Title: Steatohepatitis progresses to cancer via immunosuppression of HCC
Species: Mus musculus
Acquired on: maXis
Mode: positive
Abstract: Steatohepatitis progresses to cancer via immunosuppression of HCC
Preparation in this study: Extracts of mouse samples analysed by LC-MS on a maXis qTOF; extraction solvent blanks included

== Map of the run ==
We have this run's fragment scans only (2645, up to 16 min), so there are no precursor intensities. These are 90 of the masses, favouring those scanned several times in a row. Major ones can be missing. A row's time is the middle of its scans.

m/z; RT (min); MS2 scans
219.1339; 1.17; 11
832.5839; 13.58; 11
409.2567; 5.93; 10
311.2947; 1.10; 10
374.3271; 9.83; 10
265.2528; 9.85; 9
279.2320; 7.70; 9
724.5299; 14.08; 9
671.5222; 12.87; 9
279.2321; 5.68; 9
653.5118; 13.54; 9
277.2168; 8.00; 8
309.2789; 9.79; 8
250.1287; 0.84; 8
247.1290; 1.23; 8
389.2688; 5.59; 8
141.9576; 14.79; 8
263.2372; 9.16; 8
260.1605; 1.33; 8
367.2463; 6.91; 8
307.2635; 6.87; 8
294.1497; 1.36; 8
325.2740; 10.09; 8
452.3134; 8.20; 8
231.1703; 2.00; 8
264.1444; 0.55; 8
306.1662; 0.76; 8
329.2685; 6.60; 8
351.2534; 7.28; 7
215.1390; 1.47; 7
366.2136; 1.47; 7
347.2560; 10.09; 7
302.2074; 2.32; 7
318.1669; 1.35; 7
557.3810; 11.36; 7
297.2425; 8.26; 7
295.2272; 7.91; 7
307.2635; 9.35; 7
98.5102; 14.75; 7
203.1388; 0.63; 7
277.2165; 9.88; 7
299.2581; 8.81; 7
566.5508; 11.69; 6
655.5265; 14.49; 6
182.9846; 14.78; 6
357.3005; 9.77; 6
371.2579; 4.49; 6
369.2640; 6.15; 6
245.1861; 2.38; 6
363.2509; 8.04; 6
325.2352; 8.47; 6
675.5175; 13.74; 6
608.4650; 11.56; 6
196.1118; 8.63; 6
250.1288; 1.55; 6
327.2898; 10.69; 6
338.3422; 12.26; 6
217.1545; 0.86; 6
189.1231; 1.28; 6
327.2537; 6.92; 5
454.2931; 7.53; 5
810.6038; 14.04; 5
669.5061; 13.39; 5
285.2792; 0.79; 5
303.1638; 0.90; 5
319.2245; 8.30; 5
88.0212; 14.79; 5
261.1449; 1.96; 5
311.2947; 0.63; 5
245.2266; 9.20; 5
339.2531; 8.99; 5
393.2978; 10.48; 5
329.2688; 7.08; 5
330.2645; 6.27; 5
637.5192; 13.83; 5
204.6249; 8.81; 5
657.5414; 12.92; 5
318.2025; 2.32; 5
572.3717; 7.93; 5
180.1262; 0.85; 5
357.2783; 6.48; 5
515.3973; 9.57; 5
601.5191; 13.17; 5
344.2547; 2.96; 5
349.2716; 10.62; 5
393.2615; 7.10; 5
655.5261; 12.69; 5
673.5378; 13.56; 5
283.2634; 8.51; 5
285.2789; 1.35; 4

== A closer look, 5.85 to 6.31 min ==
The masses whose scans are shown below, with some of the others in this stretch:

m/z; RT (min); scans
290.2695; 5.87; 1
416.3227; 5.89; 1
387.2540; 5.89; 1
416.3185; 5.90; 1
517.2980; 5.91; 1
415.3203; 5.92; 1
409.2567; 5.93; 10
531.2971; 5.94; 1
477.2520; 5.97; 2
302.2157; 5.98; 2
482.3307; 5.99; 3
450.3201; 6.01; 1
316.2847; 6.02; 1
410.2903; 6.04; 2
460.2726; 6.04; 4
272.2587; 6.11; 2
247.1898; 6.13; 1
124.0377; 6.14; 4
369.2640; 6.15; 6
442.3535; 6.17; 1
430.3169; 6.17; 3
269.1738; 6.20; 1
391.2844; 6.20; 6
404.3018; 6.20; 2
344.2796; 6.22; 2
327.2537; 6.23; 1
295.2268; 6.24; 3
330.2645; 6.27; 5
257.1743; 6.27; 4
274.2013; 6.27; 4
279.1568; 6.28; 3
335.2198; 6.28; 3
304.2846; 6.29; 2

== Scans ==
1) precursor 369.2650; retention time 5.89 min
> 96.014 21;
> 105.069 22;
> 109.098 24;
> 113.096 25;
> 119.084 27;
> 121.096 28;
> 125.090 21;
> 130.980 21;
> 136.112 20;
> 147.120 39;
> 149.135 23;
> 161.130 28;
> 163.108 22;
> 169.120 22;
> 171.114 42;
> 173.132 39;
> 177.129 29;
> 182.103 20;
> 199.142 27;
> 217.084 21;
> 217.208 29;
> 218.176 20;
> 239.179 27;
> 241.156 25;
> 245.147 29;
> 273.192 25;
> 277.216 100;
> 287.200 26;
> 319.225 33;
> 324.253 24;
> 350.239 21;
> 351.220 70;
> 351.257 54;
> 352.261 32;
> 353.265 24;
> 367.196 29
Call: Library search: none. No formula scored well. Small ions: 136.112 C9H14N+, 121.096 C4H13N2O2+, 113.096 C7H13O+, 105.069 C8H9+.

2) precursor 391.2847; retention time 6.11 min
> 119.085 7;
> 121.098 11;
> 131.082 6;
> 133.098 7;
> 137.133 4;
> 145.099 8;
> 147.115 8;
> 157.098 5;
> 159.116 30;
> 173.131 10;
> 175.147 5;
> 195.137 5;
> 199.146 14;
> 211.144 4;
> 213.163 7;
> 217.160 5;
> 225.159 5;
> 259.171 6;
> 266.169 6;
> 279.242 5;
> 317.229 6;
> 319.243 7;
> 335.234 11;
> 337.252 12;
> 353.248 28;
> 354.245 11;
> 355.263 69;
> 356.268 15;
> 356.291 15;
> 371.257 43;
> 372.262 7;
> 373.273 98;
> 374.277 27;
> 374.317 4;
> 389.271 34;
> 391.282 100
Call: The ion is C24H39O4+. Confidence 1.00.
Peaks: 119.085 C9H11+; 137.133 C10H17+; 159.116 C12H15+; 173.131 C13H17+; 175.147 C13H19+; 195.137 C12H19O2+; 213.163 C16H21+; 337.252 C24H33O+ (3 H2O lost); 355.263 C24H35O2+ (2 H2O lost); 373.273 C24H37O3+ (H2O lost); 391.282 precursor

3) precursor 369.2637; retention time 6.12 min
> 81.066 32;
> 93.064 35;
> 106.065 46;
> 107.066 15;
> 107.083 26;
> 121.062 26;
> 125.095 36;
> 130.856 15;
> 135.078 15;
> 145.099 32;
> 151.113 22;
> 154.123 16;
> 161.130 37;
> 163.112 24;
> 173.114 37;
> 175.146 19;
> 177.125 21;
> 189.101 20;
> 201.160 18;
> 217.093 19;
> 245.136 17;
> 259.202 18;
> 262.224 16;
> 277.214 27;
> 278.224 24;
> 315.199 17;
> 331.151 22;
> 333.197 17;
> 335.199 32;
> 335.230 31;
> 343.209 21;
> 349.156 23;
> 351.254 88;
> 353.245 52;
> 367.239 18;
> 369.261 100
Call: Best ion formula, uncertain: C21H37O5+.

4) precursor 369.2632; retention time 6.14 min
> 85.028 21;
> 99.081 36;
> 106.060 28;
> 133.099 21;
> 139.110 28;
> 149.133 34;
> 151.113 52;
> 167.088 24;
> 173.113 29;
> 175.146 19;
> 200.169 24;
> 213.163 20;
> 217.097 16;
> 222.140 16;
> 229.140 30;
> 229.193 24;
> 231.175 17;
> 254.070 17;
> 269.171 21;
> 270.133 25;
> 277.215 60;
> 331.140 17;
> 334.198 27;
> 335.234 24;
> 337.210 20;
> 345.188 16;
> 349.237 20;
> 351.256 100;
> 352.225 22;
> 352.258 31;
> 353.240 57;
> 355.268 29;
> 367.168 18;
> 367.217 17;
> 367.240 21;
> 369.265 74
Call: Best ion formula, uncertain: C21H37O5+.

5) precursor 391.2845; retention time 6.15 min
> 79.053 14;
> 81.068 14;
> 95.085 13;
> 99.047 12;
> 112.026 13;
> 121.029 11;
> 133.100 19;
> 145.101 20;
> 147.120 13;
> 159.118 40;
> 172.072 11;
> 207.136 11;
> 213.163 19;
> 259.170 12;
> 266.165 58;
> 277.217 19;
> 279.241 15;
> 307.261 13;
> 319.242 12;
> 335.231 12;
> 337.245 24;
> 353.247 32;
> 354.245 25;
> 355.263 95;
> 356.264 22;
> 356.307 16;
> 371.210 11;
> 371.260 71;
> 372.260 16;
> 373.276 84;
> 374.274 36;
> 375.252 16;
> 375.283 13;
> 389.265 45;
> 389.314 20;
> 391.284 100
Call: The ion is C24H39O4+.

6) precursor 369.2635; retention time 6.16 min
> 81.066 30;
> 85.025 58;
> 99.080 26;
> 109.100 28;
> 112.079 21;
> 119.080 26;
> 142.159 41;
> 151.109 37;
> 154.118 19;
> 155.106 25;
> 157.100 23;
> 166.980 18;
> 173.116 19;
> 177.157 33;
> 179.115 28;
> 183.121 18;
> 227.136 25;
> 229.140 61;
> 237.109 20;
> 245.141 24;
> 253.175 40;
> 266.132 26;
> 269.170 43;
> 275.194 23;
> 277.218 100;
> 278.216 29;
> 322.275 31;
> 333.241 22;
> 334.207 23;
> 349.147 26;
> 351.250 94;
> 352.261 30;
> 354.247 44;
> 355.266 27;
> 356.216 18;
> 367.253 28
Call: Best ion formula, uncertain: C21H37O5+.

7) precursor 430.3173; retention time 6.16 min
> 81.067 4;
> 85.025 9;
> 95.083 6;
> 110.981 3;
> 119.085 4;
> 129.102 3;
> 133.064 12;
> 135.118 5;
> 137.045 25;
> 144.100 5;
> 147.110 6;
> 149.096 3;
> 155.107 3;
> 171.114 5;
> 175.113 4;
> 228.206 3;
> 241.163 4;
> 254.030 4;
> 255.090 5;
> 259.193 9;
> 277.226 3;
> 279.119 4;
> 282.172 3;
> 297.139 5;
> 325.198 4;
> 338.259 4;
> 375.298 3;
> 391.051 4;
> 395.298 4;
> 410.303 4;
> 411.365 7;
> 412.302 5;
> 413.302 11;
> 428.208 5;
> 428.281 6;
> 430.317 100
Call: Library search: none. No formula scored well. Small ions: 149.096 C10H13O+, 129.102 C6H13N2O+, 119.085 C9H11+.

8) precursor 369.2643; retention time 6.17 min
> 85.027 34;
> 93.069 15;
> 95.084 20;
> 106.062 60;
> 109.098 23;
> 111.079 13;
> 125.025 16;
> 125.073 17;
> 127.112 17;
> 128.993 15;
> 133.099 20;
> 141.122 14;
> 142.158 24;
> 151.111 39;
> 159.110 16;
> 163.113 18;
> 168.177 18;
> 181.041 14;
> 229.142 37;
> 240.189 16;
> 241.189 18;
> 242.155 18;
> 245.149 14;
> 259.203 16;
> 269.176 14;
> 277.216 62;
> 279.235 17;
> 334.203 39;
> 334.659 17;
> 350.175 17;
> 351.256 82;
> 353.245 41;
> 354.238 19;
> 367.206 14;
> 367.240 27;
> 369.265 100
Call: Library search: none. No formula scored well. Small ions: 142.158 C9H20N+, 127.112 C8H15O+, 95.084 C7H11+, 93.069 C7H9+.

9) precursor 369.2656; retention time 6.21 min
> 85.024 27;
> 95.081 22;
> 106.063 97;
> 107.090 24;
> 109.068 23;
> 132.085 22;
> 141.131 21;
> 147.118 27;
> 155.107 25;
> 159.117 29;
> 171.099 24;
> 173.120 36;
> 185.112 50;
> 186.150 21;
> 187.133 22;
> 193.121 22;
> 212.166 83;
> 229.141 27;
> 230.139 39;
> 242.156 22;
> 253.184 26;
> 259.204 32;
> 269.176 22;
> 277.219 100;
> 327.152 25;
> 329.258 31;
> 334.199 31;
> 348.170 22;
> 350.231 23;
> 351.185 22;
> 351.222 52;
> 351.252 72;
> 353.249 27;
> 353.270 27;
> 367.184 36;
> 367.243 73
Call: Best ion formula, uncertain: C21H37O5+. This scan alone may not settle the call.

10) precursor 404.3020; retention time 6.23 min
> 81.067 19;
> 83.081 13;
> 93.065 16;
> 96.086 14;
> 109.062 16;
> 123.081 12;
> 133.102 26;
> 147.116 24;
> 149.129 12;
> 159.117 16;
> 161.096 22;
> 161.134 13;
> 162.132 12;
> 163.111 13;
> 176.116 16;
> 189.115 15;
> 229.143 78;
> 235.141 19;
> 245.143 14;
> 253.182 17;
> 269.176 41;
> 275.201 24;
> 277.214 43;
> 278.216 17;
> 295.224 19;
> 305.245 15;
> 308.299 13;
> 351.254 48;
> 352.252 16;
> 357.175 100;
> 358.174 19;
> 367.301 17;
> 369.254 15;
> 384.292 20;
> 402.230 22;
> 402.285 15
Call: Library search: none. No formula scored well. Small ions: 159.117 C12H15+, 147.116 C11H15+, 123.081 C8H11O+.

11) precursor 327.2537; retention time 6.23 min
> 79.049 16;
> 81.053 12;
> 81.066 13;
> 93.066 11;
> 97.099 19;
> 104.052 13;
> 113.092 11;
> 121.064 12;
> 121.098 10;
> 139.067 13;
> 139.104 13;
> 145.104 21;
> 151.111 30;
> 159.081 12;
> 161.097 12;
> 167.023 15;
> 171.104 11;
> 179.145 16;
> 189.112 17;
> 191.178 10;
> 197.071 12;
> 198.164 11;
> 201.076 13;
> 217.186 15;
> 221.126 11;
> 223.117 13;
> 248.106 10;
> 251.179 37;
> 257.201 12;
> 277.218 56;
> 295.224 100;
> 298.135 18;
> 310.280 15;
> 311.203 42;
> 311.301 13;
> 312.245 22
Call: Best ion formula, uncertain: C19H35O4+. Much of the strong signal is not assigned to this ion.

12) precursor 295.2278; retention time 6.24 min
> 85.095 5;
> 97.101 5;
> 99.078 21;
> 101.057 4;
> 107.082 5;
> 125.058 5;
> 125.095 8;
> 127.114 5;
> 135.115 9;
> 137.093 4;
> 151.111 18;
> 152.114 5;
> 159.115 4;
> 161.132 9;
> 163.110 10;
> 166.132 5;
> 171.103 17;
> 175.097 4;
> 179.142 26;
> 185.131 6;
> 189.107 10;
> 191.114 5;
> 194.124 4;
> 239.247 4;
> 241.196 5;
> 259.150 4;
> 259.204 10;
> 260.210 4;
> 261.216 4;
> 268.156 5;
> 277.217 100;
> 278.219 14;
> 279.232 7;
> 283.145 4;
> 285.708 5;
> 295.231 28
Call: C18H31O3+; most likely C18H30O3 as [M+H]+. No structure assigned.

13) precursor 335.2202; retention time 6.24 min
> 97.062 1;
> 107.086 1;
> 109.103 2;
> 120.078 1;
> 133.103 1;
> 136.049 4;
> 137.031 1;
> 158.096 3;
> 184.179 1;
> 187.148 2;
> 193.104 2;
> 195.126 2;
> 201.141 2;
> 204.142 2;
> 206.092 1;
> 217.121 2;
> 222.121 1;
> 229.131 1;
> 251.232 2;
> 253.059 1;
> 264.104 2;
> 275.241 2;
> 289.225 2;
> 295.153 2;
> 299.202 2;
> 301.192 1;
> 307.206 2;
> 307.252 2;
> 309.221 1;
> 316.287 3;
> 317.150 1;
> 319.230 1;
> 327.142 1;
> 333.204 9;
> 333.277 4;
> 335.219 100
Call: Best ion formula, uncertain: C20H31O4+. This scan alone may not settle the call.

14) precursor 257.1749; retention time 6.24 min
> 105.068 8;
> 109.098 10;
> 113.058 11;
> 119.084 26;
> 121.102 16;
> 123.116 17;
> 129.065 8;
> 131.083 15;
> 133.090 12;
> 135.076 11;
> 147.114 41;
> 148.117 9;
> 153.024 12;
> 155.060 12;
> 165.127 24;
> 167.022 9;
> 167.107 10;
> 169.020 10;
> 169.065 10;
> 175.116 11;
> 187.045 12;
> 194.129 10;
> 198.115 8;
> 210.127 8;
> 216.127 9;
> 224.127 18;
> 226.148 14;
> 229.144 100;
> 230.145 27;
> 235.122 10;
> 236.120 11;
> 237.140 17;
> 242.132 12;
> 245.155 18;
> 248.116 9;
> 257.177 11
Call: Best ion formula, uncertain: C14H25O4+. This scan alone may not settle the call. Much of the strong signal is not assigned to this ion.

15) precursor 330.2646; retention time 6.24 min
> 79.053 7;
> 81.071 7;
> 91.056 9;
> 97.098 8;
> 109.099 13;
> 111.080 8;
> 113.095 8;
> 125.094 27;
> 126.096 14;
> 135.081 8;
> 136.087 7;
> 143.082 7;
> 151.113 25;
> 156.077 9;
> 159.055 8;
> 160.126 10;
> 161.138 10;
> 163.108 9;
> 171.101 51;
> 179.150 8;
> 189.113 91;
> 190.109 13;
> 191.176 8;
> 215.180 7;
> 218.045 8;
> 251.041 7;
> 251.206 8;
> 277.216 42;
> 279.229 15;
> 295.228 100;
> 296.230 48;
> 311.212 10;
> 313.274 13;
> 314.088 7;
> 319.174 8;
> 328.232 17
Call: Best ion formula, uncertain: C18H36NO4+.

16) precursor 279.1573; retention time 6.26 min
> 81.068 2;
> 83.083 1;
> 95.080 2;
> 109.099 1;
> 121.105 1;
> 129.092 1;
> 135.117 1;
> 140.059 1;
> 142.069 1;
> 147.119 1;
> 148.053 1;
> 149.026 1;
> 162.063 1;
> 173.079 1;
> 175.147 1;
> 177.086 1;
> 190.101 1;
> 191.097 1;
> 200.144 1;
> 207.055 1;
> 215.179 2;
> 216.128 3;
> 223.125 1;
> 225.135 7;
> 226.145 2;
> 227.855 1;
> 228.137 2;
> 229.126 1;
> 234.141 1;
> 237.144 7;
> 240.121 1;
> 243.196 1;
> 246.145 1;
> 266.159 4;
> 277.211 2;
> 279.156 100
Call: Best ion formula, uncertain: C14H24NaO4+. This ion alone may not settle the call.

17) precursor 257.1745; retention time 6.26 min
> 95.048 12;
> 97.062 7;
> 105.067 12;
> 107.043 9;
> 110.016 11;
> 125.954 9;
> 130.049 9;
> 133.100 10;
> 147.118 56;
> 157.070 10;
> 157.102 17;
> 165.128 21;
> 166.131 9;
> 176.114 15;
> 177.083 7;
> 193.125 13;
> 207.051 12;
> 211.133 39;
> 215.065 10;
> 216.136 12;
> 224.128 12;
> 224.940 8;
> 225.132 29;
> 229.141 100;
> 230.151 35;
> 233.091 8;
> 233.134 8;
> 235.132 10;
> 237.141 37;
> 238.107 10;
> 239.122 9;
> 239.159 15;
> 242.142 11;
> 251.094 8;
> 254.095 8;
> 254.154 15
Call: Best ion formula, uncertain: C14H25O4+.

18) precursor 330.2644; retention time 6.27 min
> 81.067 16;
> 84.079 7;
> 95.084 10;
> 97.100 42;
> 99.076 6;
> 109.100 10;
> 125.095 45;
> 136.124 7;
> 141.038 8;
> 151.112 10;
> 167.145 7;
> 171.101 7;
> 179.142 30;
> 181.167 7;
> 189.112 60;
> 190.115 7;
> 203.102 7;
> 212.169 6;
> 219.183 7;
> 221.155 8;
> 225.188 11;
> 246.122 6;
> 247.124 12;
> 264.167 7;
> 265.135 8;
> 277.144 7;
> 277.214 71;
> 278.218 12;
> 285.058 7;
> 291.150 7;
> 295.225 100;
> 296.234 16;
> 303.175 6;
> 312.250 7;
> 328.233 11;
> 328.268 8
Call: The ion is C18H36NO4+. Confidence 0.98.
Peaks: 109.100 C8H13+; 125.095 C8H13O+; 151.112 C10H15O+; 171.101 C9H15O3+; 179.142 C12H19O+; 189.112 C9H17O4+; 277.214 C18H29O2+ (2 H2O + NH3 lost); 295.225 C18H31O3+ (H2O + NH3 lost)

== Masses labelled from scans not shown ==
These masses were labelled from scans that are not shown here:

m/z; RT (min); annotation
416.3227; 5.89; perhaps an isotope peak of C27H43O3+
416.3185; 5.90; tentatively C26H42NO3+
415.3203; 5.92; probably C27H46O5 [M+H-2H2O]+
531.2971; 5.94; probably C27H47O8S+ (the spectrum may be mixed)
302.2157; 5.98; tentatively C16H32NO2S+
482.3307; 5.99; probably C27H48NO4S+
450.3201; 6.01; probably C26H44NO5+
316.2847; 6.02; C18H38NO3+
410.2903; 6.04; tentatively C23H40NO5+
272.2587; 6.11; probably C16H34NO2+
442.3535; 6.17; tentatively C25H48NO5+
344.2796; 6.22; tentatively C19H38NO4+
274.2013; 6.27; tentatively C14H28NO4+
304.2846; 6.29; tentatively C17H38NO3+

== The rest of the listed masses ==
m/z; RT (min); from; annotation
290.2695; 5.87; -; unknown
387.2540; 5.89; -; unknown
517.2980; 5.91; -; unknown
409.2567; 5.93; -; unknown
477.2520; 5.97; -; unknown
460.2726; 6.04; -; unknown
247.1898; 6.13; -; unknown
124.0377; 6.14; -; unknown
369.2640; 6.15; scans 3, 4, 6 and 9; tentatively C21H37O5+
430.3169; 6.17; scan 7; unknown
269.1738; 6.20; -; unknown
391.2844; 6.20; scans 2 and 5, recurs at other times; C24H39O4+ (perhaps background, or a peak's tail)
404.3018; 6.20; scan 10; unknown
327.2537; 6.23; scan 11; tentatively C19H35O4+ (the spectrum may be mixed)
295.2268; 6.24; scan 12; probably C18H30O3 [M+H]+
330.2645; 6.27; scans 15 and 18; tentatively C18H36NO4+
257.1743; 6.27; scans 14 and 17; tentatively C14H25O4+ (the spectrum may be mixed)
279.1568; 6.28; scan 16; tentatively C14H24NaO4+
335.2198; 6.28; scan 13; tentatively C20H31O4+